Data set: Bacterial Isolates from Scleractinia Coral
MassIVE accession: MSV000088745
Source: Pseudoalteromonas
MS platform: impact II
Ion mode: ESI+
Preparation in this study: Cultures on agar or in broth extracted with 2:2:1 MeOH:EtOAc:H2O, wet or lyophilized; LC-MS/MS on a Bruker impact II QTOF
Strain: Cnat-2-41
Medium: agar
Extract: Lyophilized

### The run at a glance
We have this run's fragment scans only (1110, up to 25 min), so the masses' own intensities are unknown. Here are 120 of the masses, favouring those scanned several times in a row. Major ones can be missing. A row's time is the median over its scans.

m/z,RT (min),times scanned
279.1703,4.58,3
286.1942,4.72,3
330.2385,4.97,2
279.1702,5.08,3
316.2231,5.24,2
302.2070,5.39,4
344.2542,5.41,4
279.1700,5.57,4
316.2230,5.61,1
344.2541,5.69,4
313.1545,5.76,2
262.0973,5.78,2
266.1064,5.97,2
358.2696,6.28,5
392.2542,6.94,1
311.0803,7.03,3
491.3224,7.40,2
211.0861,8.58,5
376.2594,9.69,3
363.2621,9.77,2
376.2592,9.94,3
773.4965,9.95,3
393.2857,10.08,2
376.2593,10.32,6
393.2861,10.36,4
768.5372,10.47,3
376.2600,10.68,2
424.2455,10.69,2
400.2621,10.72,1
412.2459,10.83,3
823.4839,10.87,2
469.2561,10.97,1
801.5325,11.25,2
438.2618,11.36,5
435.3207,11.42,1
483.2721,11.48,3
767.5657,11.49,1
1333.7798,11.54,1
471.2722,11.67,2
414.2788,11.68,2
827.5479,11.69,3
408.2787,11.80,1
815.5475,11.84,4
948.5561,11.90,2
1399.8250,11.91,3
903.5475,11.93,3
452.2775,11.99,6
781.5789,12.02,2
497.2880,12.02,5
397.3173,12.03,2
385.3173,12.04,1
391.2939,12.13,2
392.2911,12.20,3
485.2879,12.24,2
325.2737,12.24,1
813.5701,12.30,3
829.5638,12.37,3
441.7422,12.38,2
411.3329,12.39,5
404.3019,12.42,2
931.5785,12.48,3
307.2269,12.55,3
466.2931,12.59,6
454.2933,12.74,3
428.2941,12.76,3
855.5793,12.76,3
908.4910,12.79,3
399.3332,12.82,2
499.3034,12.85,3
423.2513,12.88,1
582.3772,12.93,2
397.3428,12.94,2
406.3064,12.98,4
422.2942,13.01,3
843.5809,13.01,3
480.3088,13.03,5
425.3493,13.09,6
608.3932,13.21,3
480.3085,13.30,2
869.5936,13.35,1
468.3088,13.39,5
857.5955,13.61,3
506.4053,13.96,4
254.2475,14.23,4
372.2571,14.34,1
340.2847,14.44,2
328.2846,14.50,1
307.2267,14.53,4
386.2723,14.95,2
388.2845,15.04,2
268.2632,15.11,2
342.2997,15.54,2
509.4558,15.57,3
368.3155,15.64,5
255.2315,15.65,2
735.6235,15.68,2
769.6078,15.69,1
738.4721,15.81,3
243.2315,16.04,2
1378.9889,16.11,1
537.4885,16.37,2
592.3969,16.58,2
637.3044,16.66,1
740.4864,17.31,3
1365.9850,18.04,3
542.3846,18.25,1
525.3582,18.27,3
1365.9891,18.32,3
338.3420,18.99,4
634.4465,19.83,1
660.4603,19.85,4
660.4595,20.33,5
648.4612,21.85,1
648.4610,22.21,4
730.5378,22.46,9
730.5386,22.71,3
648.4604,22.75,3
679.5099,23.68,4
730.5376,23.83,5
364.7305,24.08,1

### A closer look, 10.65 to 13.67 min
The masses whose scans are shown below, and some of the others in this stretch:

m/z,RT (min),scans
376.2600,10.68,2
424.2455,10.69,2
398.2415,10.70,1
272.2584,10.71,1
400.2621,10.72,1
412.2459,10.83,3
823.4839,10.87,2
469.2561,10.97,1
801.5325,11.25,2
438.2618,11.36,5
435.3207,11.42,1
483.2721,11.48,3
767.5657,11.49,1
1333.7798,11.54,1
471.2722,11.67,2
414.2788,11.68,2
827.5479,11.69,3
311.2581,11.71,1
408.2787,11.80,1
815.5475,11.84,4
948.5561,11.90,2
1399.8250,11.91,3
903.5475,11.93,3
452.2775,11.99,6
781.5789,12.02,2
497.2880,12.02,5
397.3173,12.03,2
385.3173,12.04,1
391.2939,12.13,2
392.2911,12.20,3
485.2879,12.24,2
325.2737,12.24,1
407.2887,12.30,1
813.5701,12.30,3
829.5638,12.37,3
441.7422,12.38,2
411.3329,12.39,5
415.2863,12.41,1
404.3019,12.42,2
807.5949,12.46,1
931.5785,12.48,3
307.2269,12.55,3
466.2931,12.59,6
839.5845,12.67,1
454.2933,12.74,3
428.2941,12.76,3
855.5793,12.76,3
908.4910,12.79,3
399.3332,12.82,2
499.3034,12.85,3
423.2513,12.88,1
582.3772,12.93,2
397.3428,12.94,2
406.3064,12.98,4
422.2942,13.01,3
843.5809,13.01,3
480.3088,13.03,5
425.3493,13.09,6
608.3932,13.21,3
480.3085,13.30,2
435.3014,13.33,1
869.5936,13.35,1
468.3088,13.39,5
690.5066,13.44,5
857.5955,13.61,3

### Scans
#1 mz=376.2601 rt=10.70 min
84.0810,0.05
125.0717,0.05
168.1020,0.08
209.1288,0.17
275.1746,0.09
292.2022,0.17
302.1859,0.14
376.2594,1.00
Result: Tentatively CC(C)(C)C(=O)Nc1cc(NC(=O)C(C)(C)C)cc(NC(=O)C(C)(C)C)c1 (C21H33N3O3, [M+H]+). Class: Benzene and substituted derivatives.
Peaks:
  84.0810: C5H10N+
  125.0717: C6H9N2O+
  168.1020: C9H14NO2+
  209.1288: C11H17N2O2+ loss of C10H17NO
  275.1746: C16H23N2O2+ loss of C5H11NO
  292.2022: C16H26N3O2+ loss of C5H8O
  302.1859: C17H24N3O2+ loss of C4H10O
  376.2594: C21H34N3O3+ precursor
Ranked candidates for C21H33N3O3 [M+H]+:
  CC(C)(C)C(=O)Nc1cc(NC(=O)C(C)(C)C)cc(NC(=O)C(C)(C)C)c1: 70%
  other: 30%

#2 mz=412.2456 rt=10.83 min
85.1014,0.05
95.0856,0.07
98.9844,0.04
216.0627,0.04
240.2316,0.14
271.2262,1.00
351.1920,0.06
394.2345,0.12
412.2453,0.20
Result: Fragments are those of a lysophosphatidylethanolamine. Mass fits LPE 13:0, C18H38NO7P, as [M+H]+.
Peaks:
  85.1014: C6H13+
  95.0856: C7H11+
  98.9844: H4O4P+
  216.0627: C5H15NO6P+ loss of C13H24O
  240.2316: C15H30NO+ loss of C3H9O6P
  271.2262: C16H31O3+ loss of C2H8NO4P
  351.1920: C16H32O6P+ loss of C2H7NO
  394.2345: C18H37NO6P+ loss of H2O
  412.2453: C18H39NO7P+ precursor

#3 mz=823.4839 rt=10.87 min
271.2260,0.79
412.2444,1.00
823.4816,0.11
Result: Elutes with scan 2, and together they fit one molecule, C18H38NO7P, as [M+H]+ there and [2M+H]+ here. A weak lead: LPE 13:0, C18H38NO7P, [2M+H]+. This ion alone may not settle the call.
Peaks:
  271.2260: C16H31O3+
  823.4816: C36H77N2O14P2+ precursor

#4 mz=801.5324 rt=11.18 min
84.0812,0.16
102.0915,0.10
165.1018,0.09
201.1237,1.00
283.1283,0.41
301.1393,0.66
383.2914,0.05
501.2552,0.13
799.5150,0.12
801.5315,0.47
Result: Tentative composition C39H73N6O11+.
Peaks:
  84.0812: C5H10N+
  102.0915: C5H12NO+
  165.1018: C9H13N2O+
  201.1237: C9H17N2O3+
  283.1283: C13H19N2O5+
  301.1393: C13H21N2O6+
  501.2552: C22H37N4O9+
  801.5315: C39H73N6O11+ precursor

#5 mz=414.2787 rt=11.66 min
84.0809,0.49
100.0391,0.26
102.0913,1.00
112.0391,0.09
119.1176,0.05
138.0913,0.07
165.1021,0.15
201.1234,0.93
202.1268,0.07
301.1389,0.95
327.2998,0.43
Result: Low-mass fragments fit 165.1021 C9H13N2O+, 138.0913 C8H12NO+, 119.1176 C5H15N2O+, 112.0391 C5H6NO2+, 102.0913 C5H12NO+, 100.0391 C4H6NO2+, 84.0809 C5H10N+. Possible markers: 84.0809 (lysine or pipecolate immonium). Formula: undetermined. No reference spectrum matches.

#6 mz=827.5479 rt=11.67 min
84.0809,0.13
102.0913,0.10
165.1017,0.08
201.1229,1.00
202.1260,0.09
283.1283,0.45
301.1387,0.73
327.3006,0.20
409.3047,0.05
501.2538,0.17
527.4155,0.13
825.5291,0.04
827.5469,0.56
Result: Low-mass fragments fit 102.0913 C5H12NO+, 84.0809 C5H10N+. Formula: undetermined. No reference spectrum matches.

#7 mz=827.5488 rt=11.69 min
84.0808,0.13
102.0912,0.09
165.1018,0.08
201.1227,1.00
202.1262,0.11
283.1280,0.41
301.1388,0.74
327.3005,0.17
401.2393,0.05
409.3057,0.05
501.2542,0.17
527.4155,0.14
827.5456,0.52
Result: Low-mass fragments fit 102.0912 C5H12NO+, 84.0808 C5H10N+. Formula: undetermined. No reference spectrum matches.

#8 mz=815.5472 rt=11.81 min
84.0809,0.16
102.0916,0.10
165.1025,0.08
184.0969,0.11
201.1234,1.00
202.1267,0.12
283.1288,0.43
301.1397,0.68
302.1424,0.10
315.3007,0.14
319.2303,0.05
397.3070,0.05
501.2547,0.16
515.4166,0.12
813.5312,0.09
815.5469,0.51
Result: Low-mass fragments fit 165.1025 C9H13N2O+, 102.0916 C5H12NO+, 84.0809 C5H10N+. Possible markers: 84.0809 (lysine or pipecolate immonium). Formula: undetermined. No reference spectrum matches.

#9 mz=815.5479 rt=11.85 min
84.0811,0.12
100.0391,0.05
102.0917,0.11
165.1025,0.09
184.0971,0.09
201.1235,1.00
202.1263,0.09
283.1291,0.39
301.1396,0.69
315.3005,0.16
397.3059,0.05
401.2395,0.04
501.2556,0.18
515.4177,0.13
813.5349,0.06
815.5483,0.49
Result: Low-mass fragments fit 165.1025 C9H13N2O+, 102.0917 C5H12NO+, 84.0811 C5H10N+. Formula: undetermined. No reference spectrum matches.

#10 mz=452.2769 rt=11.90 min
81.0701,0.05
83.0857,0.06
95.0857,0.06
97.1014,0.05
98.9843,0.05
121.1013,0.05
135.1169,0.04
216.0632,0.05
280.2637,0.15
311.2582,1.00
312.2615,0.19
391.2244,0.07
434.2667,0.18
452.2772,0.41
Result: lysophosphatidylethanolamine; LPE 16:1; C21H42NO7P; [M+H]+.
Peaks:
  81.0701: C6H9+
  83.0857: C6H11+
  95.0857: C7H11+
  97.1014: C7H13+
  98.9843: H4O4P+
  121.1013: C9H13+
  135.1169: C10H15+
  216.0632: C5H15NO6P+
  280.2637: C18H34NO+ loss of C3H9O6P
  311.2582: C19H35O3+ loss of C2H8NO4P
  391.2244: C19H36O6P+ loss of C2H7NO
  434.2667: C21H41NO6P+ loss of H2O
  452.2772: C21H43NO7P+ precursor

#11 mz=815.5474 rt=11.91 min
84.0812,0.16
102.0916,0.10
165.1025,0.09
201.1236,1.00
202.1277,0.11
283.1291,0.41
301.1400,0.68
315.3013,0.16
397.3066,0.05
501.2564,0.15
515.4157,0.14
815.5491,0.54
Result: Low-mass fragments fit 165.1025 C9H13N2O+, 102.0916 C5H12NO+, 84.0812 C5H10N+. Possible markers: 84.0812 (lysine or pipecolate immonium). Formula: undetermined. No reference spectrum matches.

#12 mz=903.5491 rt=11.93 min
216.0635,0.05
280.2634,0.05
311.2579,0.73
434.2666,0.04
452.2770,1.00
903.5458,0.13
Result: Elutes with scan 10, and the two masses fit one molecule, C21H42NO7P, as [M+H]+ there and [2M+H]+ here. The ion is then C42H85N2O14P2+.
Peaks:
  216.0635: C5H15NO6P+
  280.2634: C18H34NO+
  311.2579: C19H35O3+
  434.2666: C21H41NO6P+
  452.2770: C21H43NO7P+
  903.5458: C42H85N2O14P2+ precursor

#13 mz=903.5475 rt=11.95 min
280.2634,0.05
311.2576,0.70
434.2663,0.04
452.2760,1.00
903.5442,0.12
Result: Appears at about the same time as scan 10, and together they fit one molecule, C21H42NO7P, as [M+H]+ there and [2M+H]+ here. The ion is then C42H85N2O14P2+.
Peaks:
  280.2634: C18H34NO+
  311.2576: C19H35O3+
  434.2663: C21H41NO6P+
  452.2760: C21H43NO7P+
  903.5442: C42H85N2O14P2+ precursor

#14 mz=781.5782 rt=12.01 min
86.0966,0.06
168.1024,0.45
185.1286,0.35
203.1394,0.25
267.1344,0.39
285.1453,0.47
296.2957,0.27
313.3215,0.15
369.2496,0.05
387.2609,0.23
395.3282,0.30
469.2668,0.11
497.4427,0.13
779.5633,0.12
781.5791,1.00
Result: Ion C41H77N6O8+, likely [M+H]+ of C41H76N6O8; structure open.
Peaks:
  86.0966: C5H12N+
  168.1024: C9H14NO2+
  185.1286: C9H17N2O2+
  203.1394: C9H19N2O3+
  296.2957: C19H38NO+
  313.3215: C19H41N2O+
  387.2609: C18H35N4O5+
  395.3282: C23H43N2O3+
  469.2668: C22H37N4O7+
  497.4427: C28H57N4O3+
  781.5791: C41H77N6O8+ precursor
Ranked candidates for C41H76N6O8 [M+H]+:
  CCCCCCCCCCCCCC(=O)NCCCCCNC(=O)CCC(=O)NCCCCCNC(=O)CCC(=O)NCCCCCNC(=O)CCC(=O)O (in silico): 20%
  other: 80%

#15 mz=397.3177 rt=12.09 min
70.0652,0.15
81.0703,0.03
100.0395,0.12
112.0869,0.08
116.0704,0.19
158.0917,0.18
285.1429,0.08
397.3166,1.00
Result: Ion C21H41N4O3+, likely [M+H]+ of C21H40N4O3; structure open. Class: Carboxylic acids and derivatives.
Peaks:
  70.0652: C4H8N+
  81.0703: C6H9+
  100.0395: C4H6NO2+
  112.0869: C5H10N3+
  116.0704: C5H10NO2+
  158.0917: C6H12N3O2+
  397.3166: C21H41N4O3+ precursor

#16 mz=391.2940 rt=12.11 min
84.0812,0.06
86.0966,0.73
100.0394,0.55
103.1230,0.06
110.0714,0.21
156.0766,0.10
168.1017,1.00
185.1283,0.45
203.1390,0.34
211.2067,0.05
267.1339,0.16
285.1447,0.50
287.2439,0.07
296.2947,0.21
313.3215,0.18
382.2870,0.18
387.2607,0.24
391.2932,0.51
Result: Low-mass fragments fit 156.0766 C6H10N3O2+, 110.0714 C5H8N3+, 103.1230 C5H15N2+, 100.0394 C4H6NO2+, 86.0966 C5H12N+, 84.0812 C5H10N+. Possible markers: 110.0714 (histidine immonium), 86.0966 (leucine or isoleucine immonium). Candidate ion formulas, none certain: C23H39N2O3+ 0.09. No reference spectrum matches.

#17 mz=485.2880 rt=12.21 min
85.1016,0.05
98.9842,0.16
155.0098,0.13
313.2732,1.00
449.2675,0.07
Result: A weak lead: LPG 16:0, C22H45O9P, [M+H]+.
Peaks:
  85.1016: C6H13+
  98.9842: H4O4P+
  155.0098: C3H8O5P+
  313.2732: C19H37O3+ loss of C3H9O6P
  449.2675: C22H42O7P+ loss of 2 H2O

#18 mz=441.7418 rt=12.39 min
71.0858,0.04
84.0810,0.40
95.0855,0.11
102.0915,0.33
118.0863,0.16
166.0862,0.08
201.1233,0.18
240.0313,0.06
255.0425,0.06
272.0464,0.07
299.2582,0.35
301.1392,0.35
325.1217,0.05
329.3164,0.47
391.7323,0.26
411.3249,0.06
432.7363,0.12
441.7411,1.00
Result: Low-mass fragments fit 118.0863 C5H12NO2+, 102.0915 C5H12NO+, 95.0855 C7H11+, 84.0810 C5H10N+, 71.0858 C5H11+. Possible markers: 84.0810 (lysine or pipecolate immonium). Formula: undetermined. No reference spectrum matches.

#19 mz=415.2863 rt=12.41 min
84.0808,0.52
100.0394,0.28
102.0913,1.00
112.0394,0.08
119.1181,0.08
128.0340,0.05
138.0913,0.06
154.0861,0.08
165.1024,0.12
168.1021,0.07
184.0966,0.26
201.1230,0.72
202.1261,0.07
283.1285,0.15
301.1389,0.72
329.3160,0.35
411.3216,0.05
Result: Low-mass fragments fit 165.1024 C9H13N2O+, 154.0861 C8H12NO2+, 138.0913 C8H12NO+, 119.1181 C5H15N2O+, 112.0394 C5H6NO2+, 102.0913 C5H12NO+, 100.0394 C4H6NO2+, 84.0808 C5H10N+. Possible markers: 84.0808 (lysine or pipecolate immonium). Formula: undetermined. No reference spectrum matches.

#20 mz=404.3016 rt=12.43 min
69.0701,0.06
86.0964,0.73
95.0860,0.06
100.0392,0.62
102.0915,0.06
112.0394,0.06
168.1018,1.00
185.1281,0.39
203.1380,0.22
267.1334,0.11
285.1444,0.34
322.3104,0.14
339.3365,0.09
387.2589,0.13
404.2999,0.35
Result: Low-mass fragments fit 112.0394 C5H6NO2+, 102.0915 C5H12NO+, 100.0392 C4H6NO2+, 95.0860 C7H11+, 86.0964 C5H12N+, 69.0701 C5H9+. Possible markers: 86.0964 (leucine or isoleucine immonium). Candidate ion formulas, none certain: C21H42NO6+ 0.11. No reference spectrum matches.

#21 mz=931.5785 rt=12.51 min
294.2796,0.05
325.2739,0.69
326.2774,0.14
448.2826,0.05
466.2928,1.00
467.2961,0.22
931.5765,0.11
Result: Tentative composition C44H89N2O14P2+. Class: Glycerophospholipids.
Peaks:
  294.2796: C19H36NO+
  325.2739: C20H37O3+
  448.2826: C22H43NO6P+
  466.2928: C22H45NO7P+
  931.5765: C44H89N2O14P2+ precursor

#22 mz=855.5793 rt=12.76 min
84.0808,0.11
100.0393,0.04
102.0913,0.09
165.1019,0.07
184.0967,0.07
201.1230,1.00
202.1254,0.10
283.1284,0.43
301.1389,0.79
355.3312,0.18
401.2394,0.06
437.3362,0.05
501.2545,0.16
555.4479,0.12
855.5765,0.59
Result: Low-mass fragments fit 102.0913 C5H12NO+, 84.0808 C5H10N+. Formula: undetermined. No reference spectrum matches.

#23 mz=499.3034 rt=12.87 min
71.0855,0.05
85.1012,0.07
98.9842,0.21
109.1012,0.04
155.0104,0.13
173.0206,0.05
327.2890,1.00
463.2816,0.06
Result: A weak lead: LPG 17:0, C23H47O9P, [M+H]+.
Peaks:
  71.0855: C5H11+
  85.1012: C6H13+
  98.9842: H4O4P+
  109.1012: C8H13+
  155.0104: C3H8O5P+
  173.0206: C3H10O6P+
  327.2890: C20H39O3+ loss of C3H9O6P
  463.2816: C23H44O7P+ loss of 2 H2O

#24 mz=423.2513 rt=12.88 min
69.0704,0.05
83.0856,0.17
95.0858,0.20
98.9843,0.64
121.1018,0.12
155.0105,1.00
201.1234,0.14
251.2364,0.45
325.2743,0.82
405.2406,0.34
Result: A weak lead: LPA 17:1, C20H39O7P, [M+H]+.
Peaks:
  69.0704: C5H9+
  83.0856: C6H11+
  95.0858: C7H11+
  98.9843: H4O4P+
  121.1018: C9H13+
  155.0105: C3H8O5P+
  251.2364: C17H31O+ loss of C3H9O6P
  325.2743: C20H37O3+ loss of H3PO4
  405.2406: C20H38O6P+ loss of H2O

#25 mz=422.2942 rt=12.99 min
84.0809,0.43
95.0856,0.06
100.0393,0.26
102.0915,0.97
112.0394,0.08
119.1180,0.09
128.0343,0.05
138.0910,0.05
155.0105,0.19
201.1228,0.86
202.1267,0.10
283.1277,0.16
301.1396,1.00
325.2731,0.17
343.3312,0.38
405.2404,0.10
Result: Low-mass fragments fit 138.0910 C8H12NO+, 119.1180 C5H15N2O+, 112.0394 C5H6NO2+, 102.0915 C5H12NO+, 100.0393 C4H6NO2+, 95.0856 C7H11+, 84.0809 C5H10N+. Possible markers: 84.0809 (lysine or pipecolate immonium). Formula: undetermined. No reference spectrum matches.

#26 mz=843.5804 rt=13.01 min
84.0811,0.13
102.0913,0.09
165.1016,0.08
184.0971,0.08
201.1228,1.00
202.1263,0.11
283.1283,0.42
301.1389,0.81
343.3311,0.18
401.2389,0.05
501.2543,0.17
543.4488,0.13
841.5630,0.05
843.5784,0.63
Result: Tentative composition C42H79N6O11+.
Peaks:
  84.0811: C5H10N+
  102.0913: C5H12NO+
  165.1016: C9H13N2O+
  184.0971: C9H14NO3+
  201.1228: C9H17N2O3+
  283.1283: C13H19N2O5+
  301.1389: C13H21N2O6+
  343.3311: C20H43N2O2+
  501.2543: C22H37N4O9+
  543.4488: C29H59N4O5+
  843.5784: C42H79N6O11+ precursor

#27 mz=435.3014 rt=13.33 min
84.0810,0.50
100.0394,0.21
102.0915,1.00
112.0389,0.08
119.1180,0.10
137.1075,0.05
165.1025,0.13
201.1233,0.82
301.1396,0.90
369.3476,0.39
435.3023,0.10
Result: Low-mass fragments fit 165.1025 C9H13N2O+, 137.1075 C8H13N2+, 119.1180 C5H15N2O+, 112.0389 C5H6NO2+, 102.0915 C5H12NO+, 100.0394 C4H6NO2+, 84.0810 C5H10N+. Possible markers: 84.0810 (lysine or pipecolate immonium). Formula: undetermined. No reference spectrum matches.

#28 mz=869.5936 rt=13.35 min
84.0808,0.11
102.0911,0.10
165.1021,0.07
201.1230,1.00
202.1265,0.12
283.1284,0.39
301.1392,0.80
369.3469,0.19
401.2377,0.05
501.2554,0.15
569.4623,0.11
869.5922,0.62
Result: Low-mass fragments fit 165.1021 C9H13N2O+, 102.0911 C5H12NO+, 84.0808 C5H10N+. Formula: undetermined. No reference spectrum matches.

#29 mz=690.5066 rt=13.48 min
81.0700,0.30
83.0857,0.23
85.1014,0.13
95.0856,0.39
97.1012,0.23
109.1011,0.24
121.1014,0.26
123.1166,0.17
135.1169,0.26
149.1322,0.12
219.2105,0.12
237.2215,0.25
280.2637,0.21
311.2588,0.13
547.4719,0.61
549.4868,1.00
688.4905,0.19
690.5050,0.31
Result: PE 32:1, C37H72NO8P, [M+H]+; phosphatidylethanolamine by its class-specific fragments.
Peaks:
  81.0700: C6H9+
  83.0857: C6H11+
  85.1014: C6H13+
  95.0856: C7H11+
  97.1012: C7H13+
  109.1011: C8H13+
  121.1014: C9H13+
  123.1166: C9H15+
  135.1169: C10H15+
  149.1322: C11H17+
  219.2105: C16H27+
  237.2215: C16H29O+
  280.2637: C18H34NO+
  311.2588: C19H35O3+
  547.4719: C35H63O4+
  549.4868: C35H65O4+ loss of C2H8NO4P
  690.5050: C37H73NO8P+ precursor

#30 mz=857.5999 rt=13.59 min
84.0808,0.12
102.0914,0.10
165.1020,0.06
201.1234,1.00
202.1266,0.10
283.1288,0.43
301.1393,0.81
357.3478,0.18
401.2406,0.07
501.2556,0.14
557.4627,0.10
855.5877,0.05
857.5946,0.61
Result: Ion C43H81N6O11+, likely [M+H]+ of C43H80N6O11; structure open.
Peaks:
  84.0808: C5H10N+
  102.0914: C5H12NO+
  165.1020: C9H13N2O+
  201.1234: C9H17N2O3+
  283.1288: C13H19N2O5+
  301.1393: C13H21N2O6+
  357.3478: C21H45N2O2+
  501.2556: C22H37N4O9+
  557.4627: C30H61N4O5+
Ranked candidates for C43H80N6O11 [M+H]+:
  CCCCCCCCCCCCCCCC(=O)NCCCCCN(O)C(=O)CCC(=O)NCCCCCN(O)C(=O)CCC(=O)NCCCCCN(O)C(=O)CCC(=O)O (in silico): 17%
  other: 83%

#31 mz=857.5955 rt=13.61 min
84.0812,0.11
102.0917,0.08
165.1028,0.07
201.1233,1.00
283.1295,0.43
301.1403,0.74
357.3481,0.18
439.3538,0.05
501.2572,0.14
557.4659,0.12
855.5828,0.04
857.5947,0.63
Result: Ion C43H81N6O11+, likely [M+H]+ of C43H80N6O11; structure open.
Peaks:
  84.0812: C5H10N+
  102.0917: C5H12NO+
  165.1028: C9H13N2O+
  201.1233: C9H17N2O3+
  357.3481: C21H45N2O2+
  857.5947: C43H81N6O11+ precursor
Ranked candidates for C43H80N6O11 [M+H]+:
  CCCCCCCCCCCCCCCC(=O)NCCCCCN(O)C(=O)CCC(=O)NCCCCCN(O)C(=O)CCC(=O)NCCCCCN(O)C(=O)CCC(=O)O (in silico): 17%
  other: 83%

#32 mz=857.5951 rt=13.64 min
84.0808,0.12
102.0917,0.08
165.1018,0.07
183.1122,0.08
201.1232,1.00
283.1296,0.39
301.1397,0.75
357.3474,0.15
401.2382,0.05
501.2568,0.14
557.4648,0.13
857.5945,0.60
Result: Ion C43H81N6O11+, likely [M+H]+ of C43H80N6O11; structure open.
Peaks:
  84.0808: C5H10N+
  102.0917: C5H12NO+
  165.1018: C9H13N2O+
  183.1122: C9H15N2O2+
  201.1232: C9H17N2O3+
  357.3474: C21H45N2O2+
  557.4648: C30H61N4O5+
  857.5945: C43H81N6O11+ precursor
Ranked candidates for C43H80N6O11 [M+H]+:
  CCCCCCCCCCCCCCCC(=O)NCCCCCN(O)C(=O)CCC(=O)NCCCCCN(O)C(=O)CCC(=O)NCCCCCN(O)C(=O)CCC(=O)O (in silico): 17%
  other: 83%

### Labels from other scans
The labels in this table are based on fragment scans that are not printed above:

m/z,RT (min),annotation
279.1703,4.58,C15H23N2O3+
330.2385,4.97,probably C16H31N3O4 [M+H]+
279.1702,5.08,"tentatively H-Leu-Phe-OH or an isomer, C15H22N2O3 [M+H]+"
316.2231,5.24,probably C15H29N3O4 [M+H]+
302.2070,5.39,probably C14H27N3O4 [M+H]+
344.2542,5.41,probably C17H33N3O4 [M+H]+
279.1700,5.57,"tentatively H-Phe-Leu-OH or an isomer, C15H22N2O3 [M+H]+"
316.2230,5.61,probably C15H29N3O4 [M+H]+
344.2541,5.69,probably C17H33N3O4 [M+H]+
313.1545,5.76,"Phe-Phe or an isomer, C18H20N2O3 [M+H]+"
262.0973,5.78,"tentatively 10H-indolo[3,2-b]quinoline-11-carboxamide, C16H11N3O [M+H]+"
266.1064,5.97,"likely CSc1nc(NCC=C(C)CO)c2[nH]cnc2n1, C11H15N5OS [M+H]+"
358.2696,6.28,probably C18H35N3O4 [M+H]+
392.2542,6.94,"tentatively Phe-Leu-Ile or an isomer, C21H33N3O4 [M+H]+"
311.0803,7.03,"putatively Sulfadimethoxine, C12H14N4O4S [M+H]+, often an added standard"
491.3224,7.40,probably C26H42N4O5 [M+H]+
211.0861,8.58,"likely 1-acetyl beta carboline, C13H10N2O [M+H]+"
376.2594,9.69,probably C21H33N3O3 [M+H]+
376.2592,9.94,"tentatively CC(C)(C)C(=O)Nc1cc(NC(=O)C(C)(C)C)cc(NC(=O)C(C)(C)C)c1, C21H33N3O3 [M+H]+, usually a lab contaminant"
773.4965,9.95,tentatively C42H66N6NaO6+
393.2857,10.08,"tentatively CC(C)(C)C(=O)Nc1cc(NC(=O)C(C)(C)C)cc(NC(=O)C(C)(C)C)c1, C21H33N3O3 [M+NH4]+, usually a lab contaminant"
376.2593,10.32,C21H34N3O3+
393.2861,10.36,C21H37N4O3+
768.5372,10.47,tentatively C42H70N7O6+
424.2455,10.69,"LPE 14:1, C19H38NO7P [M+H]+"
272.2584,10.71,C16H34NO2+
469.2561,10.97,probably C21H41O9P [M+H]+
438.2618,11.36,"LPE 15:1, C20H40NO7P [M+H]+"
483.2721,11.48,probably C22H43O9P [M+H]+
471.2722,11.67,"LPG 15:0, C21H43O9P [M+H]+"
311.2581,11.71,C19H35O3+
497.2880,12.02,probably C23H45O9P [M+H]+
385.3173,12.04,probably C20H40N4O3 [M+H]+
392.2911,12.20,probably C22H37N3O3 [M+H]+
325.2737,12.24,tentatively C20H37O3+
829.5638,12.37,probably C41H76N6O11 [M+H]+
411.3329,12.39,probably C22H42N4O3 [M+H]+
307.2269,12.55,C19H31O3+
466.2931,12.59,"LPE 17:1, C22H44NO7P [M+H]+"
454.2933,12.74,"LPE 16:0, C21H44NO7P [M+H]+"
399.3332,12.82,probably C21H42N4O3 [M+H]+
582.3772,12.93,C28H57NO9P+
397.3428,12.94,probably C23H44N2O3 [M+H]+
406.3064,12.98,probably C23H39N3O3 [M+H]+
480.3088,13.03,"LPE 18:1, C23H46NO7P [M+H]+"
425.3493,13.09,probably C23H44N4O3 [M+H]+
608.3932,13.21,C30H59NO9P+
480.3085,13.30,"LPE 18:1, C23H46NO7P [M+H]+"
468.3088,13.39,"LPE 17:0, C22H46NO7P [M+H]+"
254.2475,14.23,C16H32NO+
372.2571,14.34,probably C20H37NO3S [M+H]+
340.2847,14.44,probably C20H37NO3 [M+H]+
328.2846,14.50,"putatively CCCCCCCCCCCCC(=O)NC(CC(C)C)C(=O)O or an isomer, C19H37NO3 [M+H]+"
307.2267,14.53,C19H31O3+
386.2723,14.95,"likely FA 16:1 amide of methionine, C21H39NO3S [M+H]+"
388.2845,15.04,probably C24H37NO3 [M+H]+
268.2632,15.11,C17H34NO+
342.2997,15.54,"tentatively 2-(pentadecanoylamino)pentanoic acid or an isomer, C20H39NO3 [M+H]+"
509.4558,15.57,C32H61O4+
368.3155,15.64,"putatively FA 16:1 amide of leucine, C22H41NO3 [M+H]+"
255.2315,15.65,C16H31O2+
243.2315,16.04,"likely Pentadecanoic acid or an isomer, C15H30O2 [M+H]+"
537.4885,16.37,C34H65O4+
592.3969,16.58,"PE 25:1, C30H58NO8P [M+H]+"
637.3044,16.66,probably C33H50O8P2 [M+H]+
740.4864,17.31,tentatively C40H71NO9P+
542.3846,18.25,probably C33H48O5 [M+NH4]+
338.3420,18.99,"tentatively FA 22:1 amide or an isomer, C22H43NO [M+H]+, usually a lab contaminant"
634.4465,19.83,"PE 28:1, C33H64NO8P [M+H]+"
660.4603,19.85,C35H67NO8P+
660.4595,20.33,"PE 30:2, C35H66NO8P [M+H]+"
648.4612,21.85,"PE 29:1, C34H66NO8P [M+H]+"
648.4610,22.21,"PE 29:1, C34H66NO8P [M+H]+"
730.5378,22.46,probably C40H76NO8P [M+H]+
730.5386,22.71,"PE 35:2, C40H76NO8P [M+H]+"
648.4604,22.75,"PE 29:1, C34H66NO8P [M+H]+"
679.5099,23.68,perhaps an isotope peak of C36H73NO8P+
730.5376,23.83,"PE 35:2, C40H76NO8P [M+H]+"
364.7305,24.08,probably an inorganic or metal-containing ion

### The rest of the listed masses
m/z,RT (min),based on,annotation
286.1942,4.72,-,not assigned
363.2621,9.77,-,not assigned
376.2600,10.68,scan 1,"tentatively CC(C)(C)C(=O)Nc1cc(NC(=O)C(C)(C)C)cc(NC(=O)C(C)(C)C)c1, C21H33N3O3 [M+H]+, usually a lab contaminant"
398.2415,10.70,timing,"probably [M+Na]+ of the molecule that gives 376.2600 (C21H33N3O3), usually a lab contaminant"
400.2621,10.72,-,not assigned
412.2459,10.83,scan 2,"LPE 13:0, C18H38NO7P [M+H]+"
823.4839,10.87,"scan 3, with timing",probably [2M+H]+ of the molecule that gives 412.2459 (LPE 13:0)
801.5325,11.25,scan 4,tentatively C39H73N6O11+
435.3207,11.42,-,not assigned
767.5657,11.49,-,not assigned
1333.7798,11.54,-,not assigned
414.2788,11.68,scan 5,not assigned
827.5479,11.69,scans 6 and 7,not assigned
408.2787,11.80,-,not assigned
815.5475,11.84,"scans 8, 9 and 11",not assigned
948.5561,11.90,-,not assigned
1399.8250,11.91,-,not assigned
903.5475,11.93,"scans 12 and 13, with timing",probably [2M+H]+ of the molecule that gives 452.2775 (LPE 16:1)
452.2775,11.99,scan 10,"LPE 16:1, C21H42NO7P [M+H]+"
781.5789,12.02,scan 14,probably C41H76N6O8 [M+H]+
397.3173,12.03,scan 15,probably C21H40N4O3 [M+H]+
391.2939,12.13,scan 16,not assigned
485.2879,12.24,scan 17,"tentatively LPG 16:0, C22H45O9P [M+H]+"
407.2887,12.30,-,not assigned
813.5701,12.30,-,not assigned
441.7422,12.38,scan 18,not assigned
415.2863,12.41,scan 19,not assigned
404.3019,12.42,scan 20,not assigned
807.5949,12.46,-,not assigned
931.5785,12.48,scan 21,tentatively C44H89N2O14P2+
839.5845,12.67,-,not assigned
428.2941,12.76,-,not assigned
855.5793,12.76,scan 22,not assigned
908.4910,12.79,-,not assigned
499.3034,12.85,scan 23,"tentatively LPG 17:0, C23H47O9P [M+H]+"
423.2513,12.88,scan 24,"tentatively LPA 17:1, C20H39O7P [M+H]+"
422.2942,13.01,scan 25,not assigned
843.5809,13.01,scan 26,tentatively C42H79N6O11+
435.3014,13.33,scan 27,not assigned
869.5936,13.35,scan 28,not assigned
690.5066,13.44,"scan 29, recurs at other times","PE 32:1, C37H72NO8P [M+H]+ (perhaps background, or a peak's tail)"
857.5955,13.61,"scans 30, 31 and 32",probably C43H80N6O11 [M+H]+
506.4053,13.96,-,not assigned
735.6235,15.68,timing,probably [2M+H]+ of the molecule that gives 368.3155 (putatively FA 16:1 amide of leucine)
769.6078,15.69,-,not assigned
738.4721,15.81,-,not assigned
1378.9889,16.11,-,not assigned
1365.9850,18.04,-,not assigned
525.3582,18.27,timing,probably [M+H]+ of the molecule that gives 542.3846 (C33H48O5)
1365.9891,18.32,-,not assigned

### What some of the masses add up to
- At 10.68 min, 2 masses probably come from one molecule, tentatively CC(C)(C)C(=O)Nc1cc(NC(=O)C(C)(C)C)cc(NC(=O)C(C)(C)C)c1 (C21H33N3O3), usually a lab contaminant: 376.2600 [M+H]+ and 398.2415 [M+Na]+.
- At 10.83 min, 2 masses probably come from one molecule, LPE 13:0 (C18H38NO7P): 412.2459 [M+H]+ and 823.4839 [2M+H]+.
- At 11.99 min, 2 masses probably come from one molecule, LPE 16:1 (C21H42NO7P): 452.2775 [M+H]+ and 903.5475 [2M+H]+.
- At 15.64 min, 2 masses probably come from one molecule, putatively FA 16:1 amide of leucine (C22H41NO3): 368.3155 [M+H]+ and 735.6235 [2M+H]+.
- At 18.25 min, 2 masses probably come from one molecule, C33H48O5: 542.3846 [M+NH4]+ and 525.3582 [M+H]+.